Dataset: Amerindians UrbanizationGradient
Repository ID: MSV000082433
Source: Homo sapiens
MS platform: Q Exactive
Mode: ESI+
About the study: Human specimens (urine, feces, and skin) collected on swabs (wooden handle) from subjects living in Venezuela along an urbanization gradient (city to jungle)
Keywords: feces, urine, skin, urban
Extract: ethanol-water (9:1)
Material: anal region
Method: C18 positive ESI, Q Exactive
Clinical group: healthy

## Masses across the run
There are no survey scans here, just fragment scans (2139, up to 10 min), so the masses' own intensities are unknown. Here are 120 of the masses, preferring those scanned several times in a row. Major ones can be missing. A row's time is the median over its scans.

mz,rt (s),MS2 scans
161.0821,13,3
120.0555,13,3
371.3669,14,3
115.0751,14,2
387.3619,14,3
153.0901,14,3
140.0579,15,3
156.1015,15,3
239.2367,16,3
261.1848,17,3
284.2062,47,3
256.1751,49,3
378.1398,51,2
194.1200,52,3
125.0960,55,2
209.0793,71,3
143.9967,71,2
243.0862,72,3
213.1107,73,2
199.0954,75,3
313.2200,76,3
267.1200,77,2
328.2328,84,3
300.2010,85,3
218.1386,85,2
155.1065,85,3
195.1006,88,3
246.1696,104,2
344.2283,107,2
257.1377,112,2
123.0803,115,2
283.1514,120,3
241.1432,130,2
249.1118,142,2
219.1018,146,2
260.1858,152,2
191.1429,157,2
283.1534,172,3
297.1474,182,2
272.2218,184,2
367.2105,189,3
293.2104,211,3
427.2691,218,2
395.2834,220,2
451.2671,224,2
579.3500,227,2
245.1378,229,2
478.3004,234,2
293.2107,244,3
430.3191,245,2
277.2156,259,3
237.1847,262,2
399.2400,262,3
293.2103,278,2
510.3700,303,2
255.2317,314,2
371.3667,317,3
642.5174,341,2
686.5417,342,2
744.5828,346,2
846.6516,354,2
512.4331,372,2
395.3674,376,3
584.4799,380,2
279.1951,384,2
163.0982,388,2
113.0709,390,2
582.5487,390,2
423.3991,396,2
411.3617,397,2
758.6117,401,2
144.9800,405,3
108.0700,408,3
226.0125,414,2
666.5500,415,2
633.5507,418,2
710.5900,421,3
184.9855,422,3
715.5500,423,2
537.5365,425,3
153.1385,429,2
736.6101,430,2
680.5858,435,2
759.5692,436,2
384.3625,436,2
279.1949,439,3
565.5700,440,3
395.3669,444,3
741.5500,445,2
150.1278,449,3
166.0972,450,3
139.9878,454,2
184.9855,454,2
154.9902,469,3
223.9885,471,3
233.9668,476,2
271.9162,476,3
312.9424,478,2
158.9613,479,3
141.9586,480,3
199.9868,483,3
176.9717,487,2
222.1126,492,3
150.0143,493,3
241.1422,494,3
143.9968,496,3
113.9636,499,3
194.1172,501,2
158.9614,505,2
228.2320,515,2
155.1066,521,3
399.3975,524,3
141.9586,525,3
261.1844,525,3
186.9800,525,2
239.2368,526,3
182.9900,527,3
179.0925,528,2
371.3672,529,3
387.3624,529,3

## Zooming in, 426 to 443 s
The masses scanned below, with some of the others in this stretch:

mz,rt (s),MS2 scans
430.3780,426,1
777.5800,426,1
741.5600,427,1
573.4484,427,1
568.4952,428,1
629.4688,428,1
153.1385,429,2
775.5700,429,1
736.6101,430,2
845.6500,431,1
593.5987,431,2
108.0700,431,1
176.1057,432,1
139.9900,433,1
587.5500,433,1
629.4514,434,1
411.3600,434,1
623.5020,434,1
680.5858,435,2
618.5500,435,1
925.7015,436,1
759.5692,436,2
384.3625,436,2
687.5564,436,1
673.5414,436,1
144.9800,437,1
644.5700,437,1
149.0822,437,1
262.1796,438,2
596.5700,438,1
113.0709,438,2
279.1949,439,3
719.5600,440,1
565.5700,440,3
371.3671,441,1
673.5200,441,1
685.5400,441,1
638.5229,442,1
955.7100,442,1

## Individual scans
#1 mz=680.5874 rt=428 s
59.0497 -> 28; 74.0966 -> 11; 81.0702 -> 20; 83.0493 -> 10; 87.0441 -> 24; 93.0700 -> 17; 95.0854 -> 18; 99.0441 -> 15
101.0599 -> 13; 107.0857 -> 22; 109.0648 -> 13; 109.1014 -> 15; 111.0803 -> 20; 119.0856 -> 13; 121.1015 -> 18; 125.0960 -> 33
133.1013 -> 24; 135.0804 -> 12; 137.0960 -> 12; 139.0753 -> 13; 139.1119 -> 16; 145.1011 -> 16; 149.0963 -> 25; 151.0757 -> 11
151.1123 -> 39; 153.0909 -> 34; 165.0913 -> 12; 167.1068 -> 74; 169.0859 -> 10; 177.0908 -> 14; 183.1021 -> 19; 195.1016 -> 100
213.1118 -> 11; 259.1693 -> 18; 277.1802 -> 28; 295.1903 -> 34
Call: Low-mass fragments fit 151.1123 C10H15O+, 149.0963 C10H13O+, 145.1011 C11H13+, 139.1119 C9H15O+, 135.0804 C9H11O+, 119.0856 C9H11+, 109.1014 C8H13+, 109.0648 C7H9O+, 107.0857 C8H11+, 101.0599 C5H9O2+, 99.0441 C5H7O2+, 95.0854 C7H11+, 93.0700 C7H9+, 87.0441 C4H7O2+, 83.0493 C5H7O+, 81.0702 C6H9+, 74.0966 C4H12N+, 59.0497 C3H7O+.

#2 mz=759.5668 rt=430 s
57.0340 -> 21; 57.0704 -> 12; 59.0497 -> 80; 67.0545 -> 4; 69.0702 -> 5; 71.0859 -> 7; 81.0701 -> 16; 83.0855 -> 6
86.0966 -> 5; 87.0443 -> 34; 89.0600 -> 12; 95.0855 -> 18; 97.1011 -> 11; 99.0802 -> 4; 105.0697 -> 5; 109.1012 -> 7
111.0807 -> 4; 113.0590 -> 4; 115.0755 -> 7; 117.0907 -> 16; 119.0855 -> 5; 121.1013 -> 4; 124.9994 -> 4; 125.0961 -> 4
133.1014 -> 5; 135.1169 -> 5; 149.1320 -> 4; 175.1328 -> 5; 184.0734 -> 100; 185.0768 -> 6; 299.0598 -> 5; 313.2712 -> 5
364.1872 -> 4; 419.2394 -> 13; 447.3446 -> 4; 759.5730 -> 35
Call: Low-mass fragments fit 135.1169 C10H15+, 119.0855 C9H11+, 115.0755 C6H11O2+, 109.1012 C8H13+, 97.1011 C7H13+, 95.0855 C7H11+, 89.0600 C4H9O2+, 87.0443 C4H7O2+, 83.0855 C6H11+, 81.0701 C6H9+, 71.0859 C5H11+, 69.0702 C5H9+, 59.0497 C3H7O+, 57.0704 C4H9+, 57.0340 C3H5O+.

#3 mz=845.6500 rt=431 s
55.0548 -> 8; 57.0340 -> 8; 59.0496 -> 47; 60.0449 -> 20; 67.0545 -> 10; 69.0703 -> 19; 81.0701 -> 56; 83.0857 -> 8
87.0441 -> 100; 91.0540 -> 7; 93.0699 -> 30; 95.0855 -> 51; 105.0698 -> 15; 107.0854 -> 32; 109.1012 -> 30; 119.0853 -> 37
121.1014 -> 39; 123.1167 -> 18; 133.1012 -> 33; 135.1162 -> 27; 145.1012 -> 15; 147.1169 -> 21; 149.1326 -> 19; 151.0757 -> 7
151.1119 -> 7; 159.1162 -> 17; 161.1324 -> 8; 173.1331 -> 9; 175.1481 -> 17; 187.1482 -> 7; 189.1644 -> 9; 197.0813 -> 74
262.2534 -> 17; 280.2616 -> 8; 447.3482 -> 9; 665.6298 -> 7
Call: Low-mass fragments fit 173.1331 C13H17+, 161.1324 C12H17+, 159.1162 C12H15+, 151.1119 C10H15O+, 149.1326 C11H17+, 147.1169 C11H15+, 145.1012 C11H13+, 135.1162 C10H15+, 123.1167 C9H15+, 119.0853 C9H11+, 109.1012 C8H13+, 107.0854 C8H11+, 105.0698 C8H9+, 95.0855 C7H11+, 93.0699 C7H9+, 91.0540 C7H7+, 87.0441 C4H7O2+, 83.0857 C6H11+, 81.0701 C6H9+, 69.0703 C5H9+, 67.0545 C5H7+, 60.0449 C2H6NO+, 59.0496 C3H7O+, 57.0340 C3H5O+, 55.0548 C4H7+.

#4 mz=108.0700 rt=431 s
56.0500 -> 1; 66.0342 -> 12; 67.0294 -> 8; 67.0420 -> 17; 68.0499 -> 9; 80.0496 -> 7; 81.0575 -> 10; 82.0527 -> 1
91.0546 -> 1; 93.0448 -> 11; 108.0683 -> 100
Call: Low-mass fragments fit 93.0448 C5H5N2+, 80.0496 C5H6N+, 68.0499 C4H6N+, 67.0294 C3H3N2+, 66.0342 C4H4N+.

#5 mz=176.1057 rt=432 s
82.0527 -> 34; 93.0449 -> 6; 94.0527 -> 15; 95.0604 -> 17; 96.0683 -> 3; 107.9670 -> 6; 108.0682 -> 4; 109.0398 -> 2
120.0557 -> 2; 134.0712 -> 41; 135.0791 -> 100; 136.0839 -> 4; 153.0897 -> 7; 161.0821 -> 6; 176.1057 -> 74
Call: Low-mass fragments fit 134.0712 C7H8N3+.

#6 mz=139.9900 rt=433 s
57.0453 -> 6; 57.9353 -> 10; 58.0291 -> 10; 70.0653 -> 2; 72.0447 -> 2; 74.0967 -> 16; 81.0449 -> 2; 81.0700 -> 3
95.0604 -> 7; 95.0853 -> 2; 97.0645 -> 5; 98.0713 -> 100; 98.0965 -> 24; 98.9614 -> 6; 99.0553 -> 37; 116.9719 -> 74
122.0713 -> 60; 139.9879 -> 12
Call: No annotation.

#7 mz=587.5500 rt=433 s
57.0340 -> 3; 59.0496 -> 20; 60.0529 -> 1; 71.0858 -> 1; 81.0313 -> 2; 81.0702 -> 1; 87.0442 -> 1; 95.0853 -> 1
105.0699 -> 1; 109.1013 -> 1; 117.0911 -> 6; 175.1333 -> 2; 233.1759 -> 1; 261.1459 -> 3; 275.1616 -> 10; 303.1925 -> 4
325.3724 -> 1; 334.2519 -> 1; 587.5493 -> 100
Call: Low-mass fragments fit 117.0911 C6H13O2+, 87.0442 C4H7O2+, 59.0496 C3H7O+, 57.0340 C3H5O+.

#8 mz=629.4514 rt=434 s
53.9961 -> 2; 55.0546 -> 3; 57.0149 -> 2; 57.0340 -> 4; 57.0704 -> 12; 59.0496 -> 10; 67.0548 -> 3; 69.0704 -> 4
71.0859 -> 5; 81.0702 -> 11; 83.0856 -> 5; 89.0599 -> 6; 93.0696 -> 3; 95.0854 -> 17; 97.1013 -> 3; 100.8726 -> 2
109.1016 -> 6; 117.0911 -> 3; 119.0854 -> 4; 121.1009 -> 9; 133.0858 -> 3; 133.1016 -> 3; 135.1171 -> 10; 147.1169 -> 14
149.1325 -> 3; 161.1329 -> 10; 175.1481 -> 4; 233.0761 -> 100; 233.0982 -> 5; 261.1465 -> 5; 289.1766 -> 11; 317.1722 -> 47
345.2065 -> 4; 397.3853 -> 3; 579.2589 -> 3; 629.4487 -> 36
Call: Ion formula probably C37H61N2O6+.
Peak formulas, by exact mass:
- 57.0340 C3H5O+
- 57.0704 C4H9+
- 59.0496 C3H7O+
- 69.0704 C5H9+
- 71.0859 C5H11+
- 81.0702 C6H9+
- 83.0856 C6H11+
- 95.0854 C7H11+
- 109.1016 C8H13+
- 135.1171 C10H15+
- 147.1169 C11H15+
- 161.1329 C12H17+
- 233.0761 C8H13N2O6+
- 289.1766 C13H25N2O5+
- 317.1722 C14H25N2O6+
- 629.4487 C37H61N2O6+ (precursor)

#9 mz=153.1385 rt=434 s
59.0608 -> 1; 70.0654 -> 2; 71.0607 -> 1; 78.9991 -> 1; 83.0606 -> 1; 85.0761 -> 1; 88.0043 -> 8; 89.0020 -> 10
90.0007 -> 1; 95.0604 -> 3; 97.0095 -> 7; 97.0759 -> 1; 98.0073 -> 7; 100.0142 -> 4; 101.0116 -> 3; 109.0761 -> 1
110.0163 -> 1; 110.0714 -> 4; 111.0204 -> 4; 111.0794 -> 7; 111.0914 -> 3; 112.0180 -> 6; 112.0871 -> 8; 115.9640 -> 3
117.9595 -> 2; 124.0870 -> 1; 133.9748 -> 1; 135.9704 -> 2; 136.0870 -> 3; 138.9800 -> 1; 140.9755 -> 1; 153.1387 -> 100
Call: The ion is C9H17N2+. Another ion of the same compound would help confirm this.

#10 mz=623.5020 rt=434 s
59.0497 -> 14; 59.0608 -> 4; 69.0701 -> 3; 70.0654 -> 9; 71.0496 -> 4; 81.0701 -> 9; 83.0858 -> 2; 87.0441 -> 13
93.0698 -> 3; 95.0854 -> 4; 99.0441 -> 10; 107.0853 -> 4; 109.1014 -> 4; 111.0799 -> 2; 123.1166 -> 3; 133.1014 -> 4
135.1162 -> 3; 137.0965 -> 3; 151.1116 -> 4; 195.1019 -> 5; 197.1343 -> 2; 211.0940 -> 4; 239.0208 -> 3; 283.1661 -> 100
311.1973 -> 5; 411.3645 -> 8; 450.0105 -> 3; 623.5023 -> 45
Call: Ion formula probably C39H68NaO4+. Another ion of the same compound would help confirm this.
Peak formulas, by exact mass:
- 59.0497 C3H7O+
- 81.0701 C6H9+
- 87.0441 C4H7O2+
- 99.0441 C5H7O2+
- 195.1019 C11H15O3+
- 283.1661 C17H24NaO2+
- 311.1973 C19H28NaO2+
- 623.5023 C39H68NaO4+ (precursor)

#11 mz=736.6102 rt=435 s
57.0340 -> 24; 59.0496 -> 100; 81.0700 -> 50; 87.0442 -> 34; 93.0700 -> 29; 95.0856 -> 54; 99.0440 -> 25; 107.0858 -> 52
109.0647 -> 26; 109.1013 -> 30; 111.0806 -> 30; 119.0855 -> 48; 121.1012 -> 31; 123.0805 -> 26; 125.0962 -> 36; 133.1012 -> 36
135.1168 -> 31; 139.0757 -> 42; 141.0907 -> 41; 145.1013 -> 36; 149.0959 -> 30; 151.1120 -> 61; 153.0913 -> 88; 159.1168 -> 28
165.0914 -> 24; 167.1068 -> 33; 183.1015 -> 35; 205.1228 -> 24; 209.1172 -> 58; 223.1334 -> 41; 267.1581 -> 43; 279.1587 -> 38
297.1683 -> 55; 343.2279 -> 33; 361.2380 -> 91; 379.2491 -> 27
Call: Tentative formulas, best first: C44H82NO7+ 0.58. The first would be C44H81NO7 as [M+H]+. If C44H82NO7+: peaks explained: 379.2491 C22H35O5+, 361.2380 C22H33O4+, 343.2279 C22H31O3+, 279.1587 C16H23O4+, 267.1581 C15H23O4+, 223.1334 C13H19O3+, 209.1172 C12H17O3+, 205.1228 C13H17O2+, 183.1015 C10H15O3+, 167.1068 C10H15O2+, 165.0914 C10H13O2+, 159.1168 C12H15+, 153.0913 C9H13O2+, 151.1120 C10H15O+, 149.0959 C10H13O+, 145.1013 C11H13+, 141.0907 C8H13O2+, 139.0757 C8H11O2+, 135.1168 C10H15+, 123.0805 C8H11O+, 119.0855 C9H11+, 111.0806 C7H11O+, 109.1013 C8H13+, 109.0647 C7H9O+, 107.0858 C8H11+, 99.0440 C5H7O2+, 95.0856 C7H11+, 93.0700 C7H9+, 87.0442 C4H7O2+, 81.0700 C6H9+, 59.0496 C3H7O+, 57.0340 C3H5O+.

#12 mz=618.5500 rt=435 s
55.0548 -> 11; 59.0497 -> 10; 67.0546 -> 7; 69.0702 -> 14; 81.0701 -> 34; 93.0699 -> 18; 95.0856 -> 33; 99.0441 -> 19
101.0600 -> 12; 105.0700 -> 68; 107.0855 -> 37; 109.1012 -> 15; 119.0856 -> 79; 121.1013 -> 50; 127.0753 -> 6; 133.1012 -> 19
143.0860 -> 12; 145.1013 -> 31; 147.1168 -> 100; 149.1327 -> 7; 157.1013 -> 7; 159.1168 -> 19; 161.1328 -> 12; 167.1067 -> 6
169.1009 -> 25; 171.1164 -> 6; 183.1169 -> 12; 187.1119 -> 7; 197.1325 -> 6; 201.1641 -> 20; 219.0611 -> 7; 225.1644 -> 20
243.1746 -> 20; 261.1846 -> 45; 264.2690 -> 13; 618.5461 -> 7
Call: Low-mass fragments fit 171.1164 C13H15+, 169.1009 C13H13+, 161.1328 C12H17+, 159.1168 C12H15+, 157.1013 C12H13+, 149.1327 C11H17+, 147.1168 C11H15+, 145.1013 C11H13+, 143.0860 C11H11+, 127.0753 C7H11O2+, 119.0856 C9H11+, 109.1012 C8H13+, 107.0855 C8H11+, 105.0700 C8H9+, 101.0600 C5H9O2+, 99.0441 C5H7O2+, 95.0856 C7H11+, 93.0699 C7H9+, 81.0701 C6H9+, 69.0702 C5H9+, 67.0546 C5H7+, 59.0497 C3H7O+, 55.0548 C4H7+. Tentative formulas, best first: C36H76NO4S+ 0.08.

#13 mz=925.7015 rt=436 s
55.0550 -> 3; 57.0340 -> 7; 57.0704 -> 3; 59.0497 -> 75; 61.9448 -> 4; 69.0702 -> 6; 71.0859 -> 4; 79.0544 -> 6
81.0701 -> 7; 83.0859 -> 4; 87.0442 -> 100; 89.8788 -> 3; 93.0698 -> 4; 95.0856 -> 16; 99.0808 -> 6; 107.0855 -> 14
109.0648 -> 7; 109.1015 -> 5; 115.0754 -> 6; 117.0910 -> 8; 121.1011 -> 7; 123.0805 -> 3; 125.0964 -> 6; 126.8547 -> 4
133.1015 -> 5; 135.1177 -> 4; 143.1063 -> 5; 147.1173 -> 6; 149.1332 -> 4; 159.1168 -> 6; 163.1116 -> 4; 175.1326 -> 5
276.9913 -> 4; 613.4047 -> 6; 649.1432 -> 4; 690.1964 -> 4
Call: Low-mass fragments fit 159.1168 C12H15+, 147.1173 C11H15+, 117.0910 C6H13O2+, 115.0754 C6H11O2+, 109.1015 C8H13+, 109.0648 C7H9O+, 107.0855 C8H11+, 99.0808 C6H11O+, 95.0856 C7H11+, 87.0442 C4H7O2+, 81.0701 C6H9+, 79.0544 C6H7+, 69.0702 C5H9+, 59.0497 C3H7O+, 57.0340 C3H5O+.

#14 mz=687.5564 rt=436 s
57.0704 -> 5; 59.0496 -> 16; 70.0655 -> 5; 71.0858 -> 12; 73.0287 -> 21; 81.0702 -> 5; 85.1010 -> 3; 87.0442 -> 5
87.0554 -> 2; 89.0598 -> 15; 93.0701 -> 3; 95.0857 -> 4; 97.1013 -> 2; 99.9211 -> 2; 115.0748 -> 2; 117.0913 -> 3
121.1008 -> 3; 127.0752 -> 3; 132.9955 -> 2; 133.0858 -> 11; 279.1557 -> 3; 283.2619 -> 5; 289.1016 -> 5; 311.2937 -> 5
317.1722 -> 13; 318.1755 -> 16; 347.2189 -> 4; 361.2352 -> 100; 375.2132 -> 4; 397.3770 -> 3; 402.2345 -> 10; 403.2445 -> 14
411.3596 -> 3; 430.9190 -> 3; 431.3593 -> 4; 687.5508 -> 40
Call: Low-mass fragments fit 89.0598 C4H9O2+, 87.0442 C4H7O2+, 73.0287 C3H5O2+, 71.0858 C5H11+, 59.0496 C3H7O+, 57.0704 C4H9+.

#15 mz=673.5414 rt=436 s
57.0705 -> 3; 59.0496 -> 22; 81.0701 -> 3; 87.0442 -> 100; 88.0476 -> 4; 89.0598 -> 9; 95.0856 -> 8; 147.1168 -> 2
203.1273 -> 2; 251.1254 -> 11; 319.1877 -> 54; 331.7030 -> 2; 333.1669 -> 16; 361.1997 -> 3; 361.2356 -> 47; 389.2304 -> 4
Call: Low-mass fragments fit 95.0856 C7H11+, 89.0598 C4H9O2+, 87.0442 C4H7O2+, 59.0496 C3H7O+.

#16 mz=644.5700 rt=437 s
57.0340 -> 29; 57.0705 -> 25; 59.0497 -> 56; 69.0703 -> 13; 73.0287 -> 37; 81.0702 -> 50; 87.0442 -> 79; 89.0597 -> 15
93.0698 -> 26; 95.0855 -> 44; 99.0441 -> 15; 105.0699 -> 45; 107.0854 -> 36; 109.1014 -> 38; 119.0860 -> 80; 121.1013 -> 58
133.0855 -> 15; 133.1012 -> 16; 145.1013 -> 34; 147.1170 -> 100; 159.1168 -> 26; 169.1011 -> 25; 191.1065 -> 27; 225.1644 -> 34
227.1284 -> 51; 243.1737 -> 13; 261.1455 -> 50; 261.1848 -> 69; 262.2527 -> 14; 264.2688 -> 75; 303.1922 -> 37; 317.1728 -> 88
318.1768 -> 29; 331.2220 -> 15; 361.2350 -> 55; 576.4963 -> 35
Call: Low-mass fragments fit 169.1011 C13H13+, 159.1168 C12H15+, 147.1170 C11H15+, 145.1013 C11H13+, 119.0860 C9H11+, 109.1014 C8H13+, 107.0854 C8H11+, 105.0699 C8H9+, 99.0441 C5H7O2+, 95.0855 C7H11+, 93.0698 C7H9+, 89.0597 C4H9O2+, 87.0442 C4H7O2+, 81.0702 C6H9+, 73.0287 C3H5O2+, 69.0703 C5H9+, 59.0497 C3H7O+, 57.0705 C4H9+, 57.0340 C3H5O+.

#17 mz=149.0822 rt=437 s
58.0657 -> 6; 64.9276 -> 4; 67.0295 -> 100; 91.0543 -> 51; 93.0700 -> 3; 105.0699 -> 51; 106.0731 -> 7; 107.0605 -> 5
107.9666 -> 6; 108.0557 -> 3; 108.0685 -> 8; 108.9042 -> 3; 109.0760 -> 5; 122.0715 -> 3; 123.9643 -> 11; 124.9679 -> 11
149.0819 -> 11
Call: C7H9N4+; most likely C7H8N4 as [M+H]+. No structure assigned.

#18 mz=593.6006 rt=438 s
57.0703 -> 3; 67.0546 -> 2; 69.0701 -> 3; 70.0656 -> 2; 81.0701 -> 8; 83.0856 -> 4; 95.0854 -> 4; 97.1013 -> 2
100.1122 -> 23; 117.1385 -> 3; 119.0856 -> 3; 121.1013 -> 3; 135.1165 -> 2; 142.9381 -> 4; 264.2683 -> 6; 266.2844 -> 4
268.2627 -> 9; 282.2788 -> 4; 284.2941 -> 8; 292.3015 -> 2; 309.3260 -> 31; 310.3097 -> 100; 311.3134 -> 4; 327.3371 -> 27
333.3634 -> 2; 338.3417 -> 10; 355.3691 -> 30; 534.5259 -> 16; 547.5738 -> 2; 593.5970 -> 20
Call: Ion formula probably C38H77N2O2+. This scan alone may not settle the call.
Peak formulas, by exact mass:
- 81.0701 C6H9+
- 83.0856 C6H11+
- 95.0854 C7H11+
- 100.1122 C6H14N+
- 264.2683 C18H34N+
- 266.2844 C18H36N+
- 268.2627 C17H34NO+
- 282.2788 C18H36NO+
- 284.2941 C18H38NO+
- 309.3260 C20H41N2+
- 310.3097 C20H40NO+
- 327.3371 C20H43N2O+
- 338.3417 C22H44NO+
- 355.3691 C22H47N2O+
- 534.5259 C35H68NO2+ (loss of C3H9N)
- 593.5970 C38H77N2O2+ (precursor)
Structure candidates for C38H76N2O2 [M+H]+, most likely first:
- 45% CCCCCCCCCCCCCCCCCC(=O)NCCNC(=O)CCCCCCCCCCCCCCCCC
- 3% N-(2-aminoethyl)-N-octadecanoyloctadecanamide, CCCCCCCCCCCCCCCCCC(=O)N(CCN)C(=O)CCCCCCCCCCCCCCCCC
- 52% none of these

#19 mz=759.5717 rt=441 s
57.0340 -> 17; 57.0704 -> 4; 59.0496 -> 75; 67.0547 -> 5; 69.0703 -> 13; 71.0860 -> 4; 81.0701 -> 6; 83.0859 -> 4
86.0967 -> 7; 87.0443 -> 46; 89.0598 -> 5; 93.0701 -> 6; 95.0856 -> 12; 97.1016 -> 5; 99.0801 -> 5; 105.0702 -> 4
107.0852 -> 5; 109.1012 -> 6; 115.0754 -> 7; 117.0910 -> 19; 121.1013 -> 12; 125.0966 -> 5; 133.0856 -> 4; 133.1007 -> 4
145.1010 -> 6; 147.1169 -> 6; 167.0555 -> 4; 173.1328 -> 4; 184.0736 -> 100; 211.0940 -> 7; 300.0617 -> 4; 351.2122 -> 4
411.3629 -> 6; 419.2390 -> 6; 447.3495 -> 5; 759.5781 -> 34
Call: A weak lead: PC 34:2, C42H80NO8P, [M+H]+. The selected precursor is its M+1 isotope peak.

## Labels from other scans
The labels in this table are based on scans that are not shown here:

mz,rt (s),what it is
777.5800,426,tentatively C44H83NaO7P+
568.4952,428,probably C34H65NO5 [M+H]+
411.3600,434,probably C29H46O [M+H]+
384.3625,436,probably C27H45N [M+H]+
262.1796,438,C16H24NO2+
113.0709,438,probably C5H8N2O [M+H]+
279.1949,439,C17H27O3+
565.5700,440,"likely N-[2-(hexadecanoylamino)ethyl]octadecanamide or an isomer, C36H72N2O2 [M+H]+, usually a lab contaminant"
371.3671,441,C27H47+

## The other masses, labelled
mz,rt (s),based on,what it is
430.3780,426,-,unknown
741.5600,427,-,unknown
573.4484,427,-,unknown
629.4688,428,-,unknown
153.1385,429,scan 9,probably C9H17N2+
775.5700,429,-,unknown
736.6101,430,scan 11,unknown
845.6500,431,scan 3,unknown
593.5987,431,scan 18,tentatively C38H77N2O2+
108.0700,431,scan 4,unknown
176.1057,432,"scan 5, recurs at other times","unknown (perhaps background, or a peak's tail)"
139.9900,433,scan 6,unknown
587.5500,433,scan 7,unknown
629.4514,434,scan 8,tentatively C37H61N2O6+
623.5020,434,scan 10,tentatively C39H68NaO4+
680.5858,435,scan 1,unknown
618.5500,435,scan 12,unknown
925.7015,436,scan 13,unknown
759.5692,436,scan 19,perhaps an isotope peak of C42H81NO8P+
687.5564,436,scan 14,unknown
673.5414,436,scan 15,unknown
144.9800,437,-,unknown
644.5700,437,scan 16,unknown
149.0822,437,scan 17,probably C7H8N4 [M+H]+
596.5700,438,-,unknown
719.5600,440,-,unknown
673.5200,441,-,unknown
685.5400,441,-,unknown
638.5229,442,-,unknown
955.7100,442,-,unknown